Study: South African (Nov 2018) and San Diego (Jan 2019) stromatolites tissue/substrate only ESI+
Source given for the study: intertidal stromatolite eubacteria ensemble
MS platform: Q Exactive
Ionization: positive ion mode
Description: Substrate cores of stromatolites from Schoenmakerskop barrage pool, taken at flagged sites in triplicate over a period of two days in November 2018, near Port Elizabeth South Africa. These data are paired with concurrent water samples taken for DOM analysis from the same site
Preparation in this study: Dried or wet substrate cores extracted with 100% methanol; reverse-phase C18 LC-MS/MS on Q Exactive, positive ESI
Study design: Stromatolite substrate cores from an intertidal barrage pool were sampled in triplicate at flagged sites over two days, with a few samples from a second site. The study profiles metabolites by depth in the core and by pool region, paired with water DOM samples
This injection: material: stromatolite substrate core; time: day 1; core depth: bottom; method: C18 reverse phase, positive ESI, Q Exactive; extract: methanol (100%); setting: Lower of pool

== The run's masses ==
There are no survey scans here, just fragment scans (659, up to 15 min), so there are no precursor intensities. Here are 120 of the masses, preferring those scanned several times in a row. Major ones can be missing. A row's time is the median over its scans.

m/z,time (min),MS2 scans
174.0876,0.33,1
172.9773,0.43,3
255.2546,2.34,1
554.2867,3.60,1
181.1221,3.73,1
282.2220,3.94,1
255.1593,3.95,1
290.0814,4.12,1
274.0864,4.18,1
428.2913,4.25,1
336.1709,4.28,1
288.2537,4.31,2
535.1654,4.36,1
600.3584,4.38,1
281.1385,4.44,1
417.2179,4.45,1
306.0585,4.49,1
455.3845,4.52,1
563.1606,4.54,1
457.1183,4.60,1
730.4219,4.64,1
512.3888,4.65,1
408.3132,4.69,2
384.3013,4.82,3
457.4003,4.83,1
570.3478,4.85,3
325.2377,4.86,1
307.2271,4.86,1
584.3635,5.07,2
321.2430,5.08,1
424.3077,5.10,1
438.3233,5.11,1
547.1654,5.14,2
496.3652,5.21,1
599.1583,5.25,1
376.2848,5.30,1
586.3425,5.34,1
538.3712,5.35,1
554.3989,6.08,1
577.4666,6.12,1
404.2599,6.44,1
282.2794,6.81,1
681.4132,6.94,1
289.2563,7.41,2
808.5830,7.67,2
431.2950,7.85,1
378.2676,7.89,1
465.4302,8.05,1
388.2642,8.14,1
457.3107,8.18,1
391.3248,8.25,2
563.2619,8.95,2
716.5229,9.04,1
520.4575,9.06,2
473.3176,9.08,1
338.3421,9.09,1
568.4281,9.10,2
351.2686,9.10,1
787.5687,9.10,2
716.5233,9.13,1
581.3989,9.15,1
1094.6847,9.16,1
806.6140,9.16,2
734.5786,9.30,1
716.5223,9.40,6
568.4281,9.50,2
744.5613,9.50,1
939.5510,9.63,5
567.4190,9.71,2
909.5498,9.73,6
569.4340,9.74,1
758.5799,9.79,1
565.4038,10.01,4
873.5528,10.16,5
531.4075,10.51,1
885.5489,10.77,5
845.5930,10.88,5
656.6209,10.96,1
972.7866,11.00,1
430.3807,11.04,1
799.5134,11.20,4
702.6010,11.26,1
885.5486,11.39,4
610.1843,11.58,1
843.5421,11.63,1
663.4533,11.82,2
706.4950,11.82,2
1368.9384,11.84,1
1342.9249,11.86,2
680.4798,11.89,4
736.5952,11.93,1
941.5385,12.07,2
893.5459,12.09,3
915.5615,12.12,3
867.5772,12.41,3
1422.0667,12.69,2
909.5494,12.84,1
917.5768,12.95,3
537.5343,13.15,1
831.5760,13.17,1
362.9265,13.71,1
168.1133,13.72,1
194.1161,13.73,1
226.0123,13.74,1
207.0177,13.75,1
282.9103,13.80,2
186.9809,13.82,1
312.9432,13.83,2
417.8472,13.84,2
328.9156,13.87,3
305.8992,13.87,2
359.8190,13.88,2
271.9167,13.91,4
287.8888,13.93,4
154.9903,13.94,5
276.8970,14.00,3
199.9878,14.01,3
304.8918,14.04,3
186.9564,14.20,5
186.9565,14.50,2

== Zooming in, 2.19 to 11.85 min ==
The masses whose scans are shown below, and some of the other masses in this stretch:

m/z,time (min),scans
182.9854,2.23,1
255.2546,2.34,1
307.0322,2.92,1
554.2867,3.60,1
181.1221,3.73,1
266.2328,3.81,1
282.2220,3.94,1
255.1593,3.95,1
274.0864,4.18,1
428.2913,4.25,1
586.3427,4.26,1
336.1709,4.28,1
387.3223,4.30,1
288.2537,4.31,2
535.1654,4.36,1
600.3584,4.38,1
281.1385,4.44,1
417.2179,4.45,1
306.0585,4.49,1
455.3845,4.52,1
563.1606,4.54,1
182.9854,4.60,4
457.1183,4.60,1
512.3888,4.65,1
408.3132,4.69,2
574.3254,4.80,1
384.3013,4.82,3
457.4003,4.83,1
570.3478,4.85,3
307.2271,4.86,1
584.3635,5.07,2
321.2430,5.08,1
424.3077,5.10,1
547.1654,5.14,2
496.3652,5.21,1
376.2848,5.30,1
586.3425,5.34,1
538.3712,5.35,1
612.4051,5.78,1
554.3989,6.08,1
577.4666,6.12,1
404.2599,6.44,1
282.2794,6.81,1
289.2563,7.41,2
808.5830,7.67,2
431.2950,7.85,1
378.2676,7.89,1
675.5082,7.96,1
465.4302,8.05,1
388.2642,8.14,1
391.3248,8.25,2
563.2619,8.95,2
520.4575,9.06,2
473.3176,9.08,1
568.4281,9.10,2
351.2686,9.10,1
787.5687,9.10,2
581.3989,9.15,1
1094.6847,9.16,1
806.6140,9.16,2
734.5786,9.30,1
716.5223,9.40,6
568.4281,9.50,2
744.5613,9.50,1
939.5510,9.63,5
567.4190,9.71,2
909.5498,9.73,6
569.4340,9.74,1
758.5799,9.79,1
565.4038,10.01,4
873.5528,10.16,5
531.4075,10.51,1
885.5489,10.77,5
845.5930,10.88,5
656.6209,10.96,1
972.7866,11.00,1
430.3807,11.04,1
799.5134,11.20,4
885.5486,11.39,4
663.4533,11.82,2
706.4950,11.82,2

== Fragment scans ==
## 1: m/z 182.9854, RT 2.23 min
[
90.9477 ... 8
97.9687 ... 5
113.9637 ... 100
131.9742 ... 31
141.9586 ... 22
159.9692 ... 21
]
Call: Reads as inorganic or metal-containing ion. Estimated probability 0.80.

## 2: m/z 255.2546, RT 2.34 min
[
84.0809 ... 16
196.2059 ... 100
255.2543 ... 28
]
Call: Likely formula C14H30N4 ([M+H]+, ion C14H31N4+). Estimated probability 0.75.
Peak formulas, by exact mass:
  255.2543: C14H31N4+ (precursor)
  196.2059: C13H26N+
  84.0809: C5H10N+

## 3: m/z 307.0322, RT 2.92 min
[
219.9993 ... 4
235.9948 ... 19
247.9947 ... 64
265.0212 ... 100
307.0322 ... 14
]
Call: Tentative composition C12H11N4O2S2+. Estimated probability 0.54.
Peak formulas, by exact mass:
  307.0322: C12H11N4O2S2+ (precursor)
  265.0212: C10H9N4OS2+
  247.9947: C10H6N3OS2+
  235.9948: C9H6N3OS2+
  219.9993: C9H6N3S2+

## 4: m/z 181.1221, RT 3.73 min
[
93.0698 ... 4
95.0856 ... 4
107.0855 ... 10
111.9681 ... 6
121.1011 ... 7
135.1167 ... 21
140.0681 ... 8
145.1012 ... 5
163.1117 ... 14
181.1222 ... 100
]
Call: Likely Dihydroactinidiolide, CC1(C)CCCC2(C)OC(=O)C=C12 (C11H16O2, [M+H]+). Estimated probability 0.82. Likely class: Benzofurans.
Structure candidates for C11H16O2 [M+H]+, most likely first:
  0.82 Dihydroactinidiolide, CC1(C)CCCC2(C)OC(=O)C=C12
  0.18 not listed
Peak formulas, by exact mass:
  181.1222: C11H17O2+ (precursor)
  163.1117: C11H15O+
  145.1012: C11H13+
  135.1167: C10H15+
  121.1011: C9H13+
  107.0855: C8H11+
  95.0856: C7H11+
  93.0698: C7H9+

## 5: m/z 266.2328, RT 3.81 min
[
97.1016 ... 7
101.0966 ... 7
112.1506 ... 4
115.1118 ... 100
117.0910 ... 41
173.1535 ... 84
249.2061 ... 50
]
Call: Likely Tri(propylene glycol) butyl ether, CCCCOCC(C)OCC(C)OCC(C)O (C13H28O4, [M+NH4]+). Estimated probability 0.71. Likely class: Organooxygen compounds.
Structure candidates for C13H28O4 [M+NH4]+, most likely first:
  0.71 Tri(propylene glycol) butyl ether, CCCCOCC(C)OCC(C)OCC(C)O
  0.08 3-[3-(3-butoxypropoxy)propoxy]propan-1-ol, CCCCOCCCOCCCOCCCO
  0.21 not listed
Peak formulas, by exact mass:
  249.2061: C13H29O4+
  173.1535: C10H21O2+ (*C(C)COC(C)COCCCC)
  117.0910: C6H13O2+ (*CC(C)OCC(C)O)
  115.1118: C7H15O+ (*C(C)COCCCC)
  101.0966: C6H13O+
  97.1016: C7H13+

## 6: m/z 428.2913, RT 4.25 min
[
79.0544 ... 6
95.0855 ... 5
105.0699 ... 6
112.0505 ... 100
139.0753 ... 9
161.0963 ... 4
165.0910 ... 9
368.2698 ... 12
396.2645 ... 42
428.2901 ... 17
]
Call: Likely formula C25H37N3O3 ([M+H]+, ion C25H38N3O3+). Estimated probability 0.87.
Peak formulas, by exact mass:
  428.2901: C25H38N3O3+ (precursor)
  396.2645: C24H34N3O2+
  368.2698: C23H34N3O+
  165.0910: C10H13O2+
  161.0963: C11H13O+
  139.0753: C8H11O2+
  112.0505: C4H6N3O+
  105.0699: C8H9+
  95.0855: C7H11+
  79.0544: C6H7+

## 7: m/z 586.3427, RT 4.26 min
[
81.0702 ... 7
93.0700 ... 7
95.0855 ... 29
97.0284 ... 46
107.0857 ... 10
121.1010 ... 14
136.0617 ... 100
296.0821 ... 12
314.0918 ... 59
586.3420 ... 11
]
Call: Fragments with one fitting formula: 136.0617 C5H6N5+, 121.1010 C9H13+, 107.0857 C8H11+, 97.0284 C5H5O2+, 95.0855 C7H11+, 93.0700 C7H9+, 81.0702 C6H9+. Possible markers: 136.0617 (protonated adenine).

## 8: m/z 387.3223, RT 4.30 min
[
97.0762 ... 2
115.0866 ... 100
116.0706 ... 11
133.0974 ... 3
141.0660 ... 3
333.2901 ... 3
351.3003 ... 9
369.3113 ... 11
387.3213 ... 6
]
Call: [M+H]+ of C21H42N2O4; a weak lead is 3-hydroxyhexadecanoyl ornithine, CCCCCCCCCCCCCC(O)CC(=O)NC(CCCN)C(=O)O or something close to it. Estimated probability 0.55. Likely class: Carboxylic acids and derivatives.
Peak formulas, by exact mass:
  387.3213: C21H43N2O4+ (precursor)
  369.3113: C21H41N2O3+
  351.3003: C21H39N2O2+
  116.0706: C5H10NO2+
  115.0866: C5H11N2O+

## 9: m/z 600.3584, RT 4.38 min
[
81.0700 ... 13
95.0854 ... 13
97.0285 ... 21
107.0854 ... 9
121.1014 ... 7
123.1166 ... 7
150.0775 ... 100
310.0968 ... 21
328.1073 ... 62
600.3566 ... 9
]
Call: Fragments with one fitting formula: 150.0775 C6H8N5+, 123.1166 C9H15+, 121.1014 C9H13+, 107.0854 C8H11+, 97.0285 C5H5O2+, 95.0854 C7H11+, 81.0700 C6H9+. Candidate ion formulas, none certain: C32H50N5O4S+, score 0.08.

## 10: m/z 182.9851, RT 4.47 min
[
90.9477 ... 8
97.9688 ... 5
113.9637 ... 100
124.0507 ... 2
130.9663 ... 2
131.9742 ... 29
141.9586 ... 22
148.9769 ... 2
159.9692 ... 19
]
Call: Reads as inorganic or metal-containing ion. Estimated probability 0.80.

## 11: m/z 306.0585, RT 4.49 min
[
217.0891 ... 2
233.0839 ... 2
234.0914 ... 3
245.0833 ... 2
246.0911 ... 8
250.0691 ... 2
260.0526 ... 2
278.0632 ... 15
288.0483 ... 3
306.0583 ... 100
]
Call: Likely formula C18H11NO2S ([M+H]+, ion C18H12NO2S+). Estimated probability 0.74.
Peak formulas, by exact mass:
  306.0583: C18H12NO2S+ (precursor)
  288.0483: C18H10NOS+
  278.0632: C17H12NOS+
  260.0526: C17H10NS+
  250.0691: C16H12NS+
  246.0911: C17H12NO+
  245.0833: C17H11NO+•
  234.0914: C16H12NO+
  233.0839: C16H11NO+•
  217.0891: C16H11N+•

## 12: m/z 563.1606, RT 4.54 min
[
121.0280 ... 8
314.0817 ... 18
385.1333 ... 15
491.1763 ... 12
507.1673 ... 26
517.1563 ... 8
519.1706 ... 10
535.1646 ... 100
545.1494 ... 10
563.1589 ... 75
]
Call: Tentative composition C36H23N2O5+. Estimated probability 0.62.
Peak formulas, by exact mass:
  563.1589: C36H23N2O5+ (precursor)
  545.1494: C36H21N2O4+
  535.1646: C35H23N2O4+
  519.1706: C35H23N2O3+
  517.1563: C35H21N2O3+
  491.1763: C34H23N2O2+
  385.1333: C27H17N2O+
  314.0817: C20H12NO3+
  121.0280: C7H5O2+

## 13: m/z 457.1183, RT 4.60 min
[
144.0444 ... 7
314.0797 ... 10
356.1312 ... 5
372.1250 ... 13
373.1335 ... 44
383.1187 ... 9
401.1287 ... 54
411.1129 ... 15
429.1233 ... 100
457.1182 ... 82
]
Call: Likely formula C29H16N2O4 ([M+H]+, ion C29H17N2O4+). Estimated probability 0.81.
Peak formulas, by exact mass:
  457.1182: C29H17N2O4+ (precursor)
  429.1233: C28H17N2O3+
  411.1129: C28H15N2O2+
  401.1287: C27H17N2O2+
  383.1187: C27H15N2O+
  373.1335: C26H17N2O+
  372.1250: C26H16N2O+•
  144.0444: C9H6NO+

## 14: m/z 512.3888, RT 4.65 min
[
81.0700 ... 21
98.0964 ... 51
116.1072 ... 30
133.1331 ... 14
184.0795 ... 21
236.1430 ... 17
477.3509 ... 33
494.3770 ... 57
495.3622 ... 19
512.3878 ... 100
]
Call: Losses from the precursor: NH3 to 495.3622, H2O to 494.3770, H2O + NH3 to 477.3509. Candidate ion formulas, none certain: C28H54N3O3S+, score 0.75. Top candidate: [M+H]+ of C28H53N3O3S. Assuming C28H54N3O3S+: fragments: 495.3622 C28H51N2O3S+, 494.3770 C28H52N3O2S+, 477.3509 C28H49N2O2S+, 184.0795 C9H14NOS+, 133.1331 C6H17N2O+, 116.1072 C6H14NO+, 98.0964 C6H12N+, 81.0700 C6H9+.

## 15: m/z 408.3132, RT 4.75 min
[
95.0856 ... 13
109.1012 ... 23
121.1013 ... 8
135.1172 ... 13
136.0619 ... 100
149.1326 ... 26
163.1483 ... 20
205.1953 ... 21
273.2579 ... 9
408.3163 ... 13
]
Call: Likely formula C25H37N5 ([M+H]+, ion C25H38N5+). Estimated probability 0.87.
Structure candidates for C25H37N5 [M+H]+, most likely first:
  0.07 C=C1CCC2C(C)(C)CCCC2(C)C1CCC(C)=CCn1cnc2ncnc(N)c21 (in silico)
  0.05 CC(C)=CCCC(C)=CCCC(C)=CCCC(C)=CCn1cnc2ncnc(N)c21
  0.04 CC(=CCn1cnc2ncnc(N)c21)CCC1(C)C(C)CCC2(C)C(C)=CCCC21 (in silico)
  0.03 CC(=CCn1cnc2ncnc(N)c21)CCC1(C)C2=CCCC(C)(C)C2CCC1C (in silico)
  0.81 not listed
Peak formulas, by exact mass:
  408.3163: C25H38N5+ (precursor)
  273.2579: C20H33+
  205.1953: C15H25+
  163.1483: C12H19+
  149.1326: C11H17+
  136.0619: C5H6N5+
  135.1172: C10H15+
  121.1013: C9H13+
  109.1012: C8H13+
  95.0856: C7H11+

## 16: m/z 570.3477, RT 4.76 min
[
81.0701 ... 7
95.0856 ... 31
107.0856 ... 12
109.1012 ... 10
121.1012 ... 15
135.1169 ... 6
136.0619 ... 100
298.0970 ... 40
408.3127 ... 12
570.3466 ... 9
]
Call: Fragments with one fitting formula: 136.0619 C5H6N5+, 135.1169 C10H15+, 121.1012 C9H13+, 109.1012 C8H13+, 107.0856 C8H11+, 95.0856 C7H11+, 81.0701 C6H9+. Possible markers: 136.0619 (protonated adenine).

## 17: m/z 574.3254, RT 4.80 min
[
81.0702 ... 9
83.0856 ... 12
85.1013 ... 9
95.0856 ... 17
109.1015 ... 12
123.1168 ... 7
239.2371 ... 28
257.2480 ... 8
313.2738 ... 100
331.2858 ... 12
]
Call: Tentatively the lipid SQMG 16:0 (C25H48O11S, [M+NH4]+). Estimated probability 0.59.
Peak formulas, by exact mass:
  331.2858: C19H39O4+
  313.2738: C19H37O3+
  257.2480: C16H33O2+
  239.2371: C16H31O+
  123.1168: C9H15+
  109.1015: C8H13+
  95.0856: C7H11+
  85.1013: C6H13+
  83.0856: C6H11+
  81.0702: C6H9+

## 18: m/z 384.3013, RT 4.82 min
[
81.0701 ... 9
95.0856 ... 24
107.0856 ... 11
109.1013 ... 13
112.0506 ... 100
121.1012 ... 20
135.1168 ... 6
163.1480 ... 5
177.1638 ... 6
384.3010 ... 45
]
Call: Likely formula C24H37N3O ([M+H]+, ion C24H38N3O+). Estimated probability 0.71.
Peak formulas, by exact mass:
  384.3010: C24H38N3O+ (precursor)
  177.1638: C13H21+
  163.1480: C12H19+
  135.1168: C10H15+
  121.1012: C9H13+
  112.0506: C4H6N3O+
  109.1013: C8H13+
  107.0856: C8H11+
  95.0856: C7H11+
  81.0701: C6H9+

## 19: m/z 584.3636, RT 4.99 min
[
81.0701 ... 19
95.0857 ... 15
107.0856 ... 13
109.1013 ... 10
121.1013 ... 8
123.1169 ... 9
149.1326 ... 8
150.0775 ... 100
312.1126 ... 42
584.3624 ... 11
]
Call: Fragments with one fitting formula: 150.0775 C6H8N5+, 149.1326 C11H17+, 123.1169 C9H15+, 121.1013 C9H13+, 109.1013 C8H13+, 107.0856 C8H11+, 95.0857 C7H11+, 81.0701 C6H9+.

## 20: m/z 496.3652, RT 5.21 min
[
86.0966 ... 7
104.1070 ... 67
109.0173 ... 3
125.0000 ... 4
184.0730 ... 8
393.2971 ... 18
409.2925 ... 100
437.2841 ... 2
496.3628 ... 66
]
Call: Fragments with one fitting formula: 104.1070 C5H14NO+, 86.0966 C5H12N+. Possible markers: 104.1070 (choline).

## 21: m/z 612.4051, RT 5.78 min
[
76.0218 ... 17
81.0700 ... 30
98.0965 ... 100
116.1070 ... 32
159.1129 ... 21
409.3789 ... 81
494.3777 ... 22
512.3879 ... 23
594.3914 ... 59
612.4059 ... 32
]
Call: Likely formula C32H57N3O6S ([M+H]+, ion C32H58N3O6S+). Estimated probability 0.83.
Peak formulas, by exact mass:
  612.4059: C32H58N3O6S+ (precursor)
  594.3914: C32H56N3O5S+
  512.3879: C28H54N3O3S+
  494.3777: C28H52N3O2S+
  409.3789: C25H49N2O2+
  159.1129: C7H15N2O2+
  116.1070: C6H14NO+
  98.0965: C6H12N+
  81.0700: C6H9+
  76.0218: C2H6NS+

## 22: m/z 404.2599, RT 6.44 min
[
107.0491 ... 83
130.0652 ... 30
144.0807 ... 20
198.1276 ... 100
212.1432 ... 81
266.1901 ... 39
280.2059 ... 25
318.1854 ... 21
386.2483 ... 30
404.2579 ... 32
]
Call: Losses from the precursor: H2O to 386.2483. Candidate ion formulas, none certain: C27H34NO2+, score 0.87. Top candidate: [M+H]+ of C27H33NO2. Assuming C27H34NO2+: assigned product ions: 386.2483 C27H32NO+, 318.1854 C22H24NO+, 280.2059 C20H26N+, 266.1901 C19H24N+, 212.1432 C15H18N+, 198.1276 C14H16N+, 144.0807 C10H10N+, 130.0652 C9H8N+, 107.0491 C7H7O+.

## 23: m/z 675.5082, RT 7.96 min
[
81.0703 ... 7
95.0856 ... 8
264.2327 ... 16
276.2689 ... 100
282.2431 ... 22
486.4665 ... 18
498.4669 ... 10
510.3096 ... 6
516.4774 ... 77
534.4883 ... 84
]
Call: Likely formula C36H71N2O7P ([M+H]+, ion C36H72N2O7P+). Estimated probability 0.91. Likely class: Organic phosphoric acids and derivatives.
Peak formulas, by exact mass:
  534.4883: C34H64NO3+
  516.4774: C34H62NO2+
  498.4669: C34H60NO+
  486.4665: C33H60NO+
  282.2431: C17H32NO2+
  276.2689: C19H34N+
  264.2327: C17H30NO+
  95.0856: C7H11+
  81.0703: C6H9+

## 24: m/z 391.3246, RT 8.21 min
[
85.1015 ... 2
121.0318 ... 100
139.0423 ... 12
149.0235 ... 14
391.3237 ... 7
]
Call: Candidate ion formulas, none certain: C22H47O3S+, score 0.58. Top candidate: [M+H]+ of C22H46O3S. Assuming C22H47O3S+: assigned product ions: 139.0423 C4H11O3S+, 121.0318 C4H9O2S+.

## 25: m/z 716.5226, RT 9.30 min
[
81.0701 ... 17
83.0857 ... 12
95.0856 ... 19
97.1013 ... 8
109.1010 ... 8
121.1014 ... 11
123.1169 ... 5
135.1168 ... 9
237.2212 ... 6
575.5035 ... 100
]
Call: Lipid: PE 34:2 (C39H74NO8P, [M+H]+).
Peak formulas, by exact mass:
  575.5035: C37H67O4+
  237.2212: C16H29O+
  135.1168: C10H15+
  123.1169: C9H15+
  121.1014: C9H13+
  109.1010: C8H13+
  97.1013: C7H13+
  95.0856: C7H11+
  83.0857: C6H11+
  81.0701: C6H9+

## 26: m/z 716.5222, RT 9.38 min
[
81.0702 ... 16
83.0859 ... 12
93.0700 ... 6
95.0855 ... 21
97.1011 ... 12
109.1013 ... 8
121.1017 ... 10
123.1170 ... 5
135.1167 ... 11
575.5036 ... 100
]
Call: Level 3: PE 34:2 | C39H74NO8P | [M+H]+.
Peak formulas, by exact mass:
  575.5036: C37H67O4+
  135.1167: C10H15+
  123.1170: C9H15+
  121.1017: C9H13+
  109.1013: C8H13+
  97.1011: C7H13+
  95.0855: C7H11+
  93.0700: C7H9+
  83.0859: C6H11+
  81.0702: C6H9+

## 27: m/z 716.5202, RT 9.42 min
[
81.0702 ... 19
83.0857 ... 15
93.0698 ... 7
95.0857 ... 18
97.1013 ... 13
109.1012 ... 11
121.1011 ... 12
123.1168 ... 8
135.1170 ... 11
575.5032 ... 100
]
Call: Level 3: PE 34:2 | C39H74NO8P | [M+H]+.
Peak formulas, by exact mass:
  575.5032: C37H67O4+
  135.1170: C10H15+
  123.1168: C9H15+
  121.1011: C9H13+
  109.1012: C8H13+
  97.1013: C7H13+
  95.0857: C7H11+
  93.0698: C7H9+
  83.0857: C6H11+
  81.0702: C6H9+

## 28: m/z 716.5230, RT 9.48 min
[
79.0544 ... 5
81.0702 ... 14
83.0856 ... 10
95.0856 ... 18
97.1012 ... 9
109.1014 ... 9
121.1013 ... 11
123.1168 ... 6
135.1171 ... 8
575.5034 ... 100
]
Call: phosphatidylethanolamine; PE 34:2; C39H74NO8P; [M+H]+.
Peak formulas, by exact mass:
  575.5034: C37H67O4+
  135.1171: C10H15+
  123.1168: C9H15+
  121.1013: C9H13+
  109.1014: C8H13+
  97.1012: C7H13+
  95.0856: C7H11+
  83.0856: C6H11+
  81.0702: C6H9+
  79.0544: C6H7+

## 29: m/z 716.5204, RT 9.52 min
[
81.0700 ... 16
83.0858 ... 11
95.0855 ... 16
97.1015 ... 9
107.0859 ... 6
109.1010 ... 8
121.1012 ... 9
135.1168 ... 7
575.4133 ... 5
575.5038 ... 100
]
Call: PE 34:2, C39H74NO8P, [M+H]+; phosphatidylethanolamine by its class-specific fragments.
Peak formulas, by exact mass:
  575.5038: C37H67O4+
  135.1168: C10H15+
  121.1012: C9H13+
  109.1010: C8H13+
  107.0859: C8H11+
  97.1015: C7H13+
  95.0855: C7H11+
  83.0858: C6H11+
  81.0700: C6H9+

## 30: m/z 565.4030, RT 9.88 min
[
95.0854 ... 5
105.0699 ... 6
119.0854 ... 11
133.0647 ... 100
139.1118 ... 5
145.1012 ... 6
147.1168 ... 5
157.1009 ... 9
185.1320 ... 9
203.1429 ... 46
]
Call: Neutral formula C40H52O2 ([M+H]+); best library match Canthaxanthin (Euglenanone), SMILES CC(C=CC=C(C)C=CC1=C(C)C(=O)CCC1(C)C)=CC=CC=C(C)C=CC=C(C)C=CC1=C(C)C(=O)CCC1(C)C. Compound class: Prenol lipids.
Peak formulas, by exact mass:
  203.1429: C14H19O+
  185.1320: C14H17+
  157.1009: C12H13+
  147.1168: C11H15+
  145.1012: C11H13+
  139.1118: C9H15O+
  133.0647: C9H9O+
  119.0854: C9H11+
  105.0699: C8H9+
  95.0854: C7H11+

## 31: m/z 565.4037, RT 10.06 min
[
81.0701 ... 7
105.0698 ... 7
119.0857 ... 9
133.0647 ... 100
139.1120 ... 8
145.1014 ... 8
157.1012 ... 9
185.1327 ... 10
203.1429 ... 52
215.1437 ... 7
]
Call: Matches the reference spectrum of Canthaxanthin (Euglenanone). Formula C40H52O2, ion [M+H]+, structure CC(C=CC=C(C)C=CC1=C(C)C(=O)CCC1(C)C)=CC=CC=C(C)C=CC=C(C)C=CC1=C(C)C(=O)CCC1(C)C.
Peak formulas, by exact mass:
  215.1437: C15H19O+
  203.1429: C14H19O+
  185.1327: C14H17+
  157.1012: C12H13+
  145.1014: C11H13+
  139.1120: C9H15O+
  133.0647: C9H9O+
  119.0857: C9H11+
  105.0698: C8H9+
  81.0701: C6H9+

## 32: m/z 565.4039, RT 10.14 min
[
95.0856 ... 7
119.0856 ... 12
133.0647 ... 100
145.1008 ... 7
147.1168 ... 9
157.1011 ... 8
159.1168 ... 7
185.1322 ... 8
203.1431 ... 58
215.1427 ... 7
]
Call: Putatively Canthaxanthin (Euglenanone) (C40H52O2, [M+H]+): CC(C=CC=C(C)C=CC1=C(C)C(=O)CCC1(C)C)=CC=CC=C(C)C=CC=C(C)C=CC1=C(C)C(=O)CCC1(C)C.
Peak formulas, by exact mass:
  215.1427: C15H19O+
  203.1431: C14H19O+
  185.1322: C14H17+
  159.1168: C12H15+
  157.1011: C12H13+
  147.1168: C11H15+
  145.1008: C11H13+
  133.0647: C9H9O+
  119.0856: C9H11+
  95.0856: C7H11+

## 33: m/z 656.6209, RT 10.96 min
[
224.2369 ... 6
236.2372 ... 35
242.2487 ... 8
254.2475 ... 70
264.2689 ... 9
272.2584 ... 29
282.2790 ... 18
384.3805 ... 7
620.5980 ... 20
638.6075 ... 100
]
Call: Likely the lipid Cer 40:0;O4 (C40H81NO5, [M+H]+). Estimated probability 0.76.
Peak formulas, by exact mass:
  638.6075: C40H80NO4+
  620.5980: C40H78NO3+
  282.2790: C18H36NO+
  272.2584: C16H34NO2+
  264.2689: C18H34N+
  254.2475: C16H32NO+
  242.2487: C15H32NO+
  236.2372: C16H30N+
  224.2369: C15H30N+

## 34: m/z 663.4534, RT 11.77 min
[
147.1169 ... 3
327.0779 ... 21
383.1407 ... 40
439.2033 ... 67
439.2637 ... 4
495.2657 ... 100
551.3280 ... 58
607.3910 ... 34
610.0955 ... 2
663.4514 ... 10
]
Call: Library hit: Tris(2,4-di-tert-butylphenyl)phosphate; C42H63O4P; [M+H]+; CC(C)(C)c1ccc(OP(=O)(Oc2ccc(C(C)(C)C)cc2C(C)(C)C)Oc2ccc(C(C)(C)C)cc2C(C)(C)C)c(C(C)(C)C)c1. (Organic acids and derivatives > Organic phosphoric acids and derivatives).
Peak formulas, by exact mass:
  663.4514: C42H64O4P+ (precursor)
  607.3910: C38H56O4P+
  551.3280: C34H48O4P+
  495.2657: C30H40O4P+
  439.2033: C26H32O4P+
  383.1407: C22H24O4P+

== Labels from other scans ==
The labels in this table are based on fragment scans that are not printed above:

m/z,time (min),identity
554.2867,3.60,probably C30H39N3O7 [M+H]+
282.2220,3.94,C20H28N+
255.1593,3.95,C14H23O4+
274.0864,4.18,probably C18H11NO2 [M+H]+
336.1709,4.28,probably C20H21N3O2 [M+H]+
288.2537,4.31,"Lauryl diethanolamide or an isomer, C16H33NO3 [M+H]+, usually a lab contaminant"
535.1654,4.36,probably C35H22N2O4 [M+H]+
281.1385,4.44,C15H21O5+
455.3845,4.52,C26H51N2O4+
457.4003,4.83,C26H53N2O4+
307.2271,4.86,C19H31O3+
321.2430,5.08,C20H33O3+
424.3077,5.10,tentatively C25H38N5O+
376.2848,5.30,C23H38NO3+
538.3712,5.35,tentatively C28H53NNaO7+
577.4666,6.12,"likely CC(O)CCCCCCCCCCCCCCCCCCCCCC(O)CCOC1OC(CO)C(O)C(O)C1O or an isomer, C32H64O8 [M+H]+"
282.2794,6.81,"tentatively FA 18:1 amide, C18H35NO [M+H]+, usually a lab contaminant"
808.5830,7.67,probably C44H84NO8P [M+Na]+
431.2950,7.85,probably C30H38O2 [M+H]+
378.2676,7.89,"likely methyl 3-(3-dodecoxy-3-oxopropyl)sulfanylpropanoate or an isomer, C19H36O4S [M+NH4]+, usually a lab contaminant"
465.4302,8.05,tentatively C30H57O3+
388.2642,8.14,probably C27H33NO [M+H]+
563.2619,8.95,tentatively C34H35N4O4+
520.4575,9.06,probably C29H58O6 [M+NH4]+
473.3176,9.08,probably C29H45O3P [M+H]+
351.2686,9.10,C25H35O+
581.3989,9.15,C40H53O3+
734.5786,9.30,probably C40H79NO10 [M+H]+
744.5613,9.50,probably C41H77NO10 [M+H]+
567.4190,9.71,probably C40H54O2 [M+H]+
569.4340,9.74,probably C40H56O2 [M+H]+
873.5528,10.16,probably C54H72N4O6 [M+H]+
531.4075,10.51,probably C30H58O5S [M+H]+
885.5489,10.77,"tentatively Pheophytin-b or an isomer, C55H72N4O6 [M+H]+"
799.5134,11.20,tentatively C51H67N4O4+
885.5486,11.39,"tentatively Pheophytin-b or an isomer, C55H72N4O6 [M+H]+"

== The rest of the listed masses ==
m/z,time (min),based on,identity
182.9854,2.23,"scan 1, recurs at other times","probably an inorganic or metal-containing ion (perhaps background, or a peak's tail)"
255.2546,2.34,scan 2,probably C14H30N4 [M+H]+
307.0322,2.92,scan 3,tentatively C12H11N4O2S2+
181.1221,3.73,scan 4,"likely Dihydroactinidiolide, C11H16O2 [M+H]+"
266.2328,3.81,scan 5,"likely Tri(propylene glycol) butyl ether, C13H28O4 [M+NH4]+, usually a lab contaminant"
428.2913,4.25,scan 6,probably C25H37N3O3 [M+H]+
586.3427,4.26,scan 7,unknown
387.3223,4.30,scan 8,"tentatively 3-hydroxyhexadecanoyl ornithine or an isomer, C21H42N2O4 [M+H]+"
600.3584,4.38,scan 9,unknown
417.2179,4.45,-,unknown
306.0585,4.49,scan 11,probably C18H11NO2S [M+H]+
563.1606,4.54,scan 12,tentatively C36H23N2O5+
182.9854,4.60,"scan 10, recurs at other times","probably an inorganic or metal-containing ion (perhaps background, or a peak's tail)"
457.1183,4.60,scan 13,probably C29H16N2O4 [M+H]+
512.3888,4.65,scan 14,unknown
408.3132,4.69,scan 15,probably C25H37N5 [M+H]+
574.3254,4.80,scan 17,"tentatively SQMG 16:0, C25H48O11S [M+NH4]+"
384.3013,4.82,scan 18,probably C24H37N3O [M+H]+
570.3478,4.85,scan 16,unknown
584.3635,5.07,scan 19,unknown
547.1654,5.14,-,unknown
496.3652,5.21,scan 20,unknown
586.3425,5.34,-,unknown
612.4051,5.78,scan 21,probably C32H57N3O6S [M+H]+
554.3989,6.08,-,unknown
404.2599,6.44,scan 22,unknown
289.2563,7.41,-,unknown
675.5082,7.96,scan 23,probably C36H71N2O7P [M+H]+
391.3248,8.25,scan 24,unknown
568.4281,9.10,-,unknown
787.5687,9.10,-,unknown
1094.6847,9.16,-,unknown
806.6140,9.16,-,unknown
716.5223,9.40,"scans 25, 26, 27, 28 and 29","PE 34:2, C39H74NO8P [M+H]+"
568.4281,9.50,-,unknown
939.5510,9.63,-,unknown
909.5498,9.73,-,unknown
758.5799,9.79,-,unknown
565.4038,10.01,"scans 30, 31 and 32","putatively Canthaxanthin (Euglenanone), C40H52O2 [M+H]+"
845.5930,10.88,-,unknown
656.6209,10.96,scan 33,"likely Cer 40:0;O4, C40H81NO5 [M+H]+"
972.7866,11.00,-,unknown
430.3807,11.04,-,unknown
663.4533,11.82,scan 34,"putatively Tris(2,4-di-tert-butylphenyl)phosphate, C42H63O4P [M+H]+, usually a lab contaminant"
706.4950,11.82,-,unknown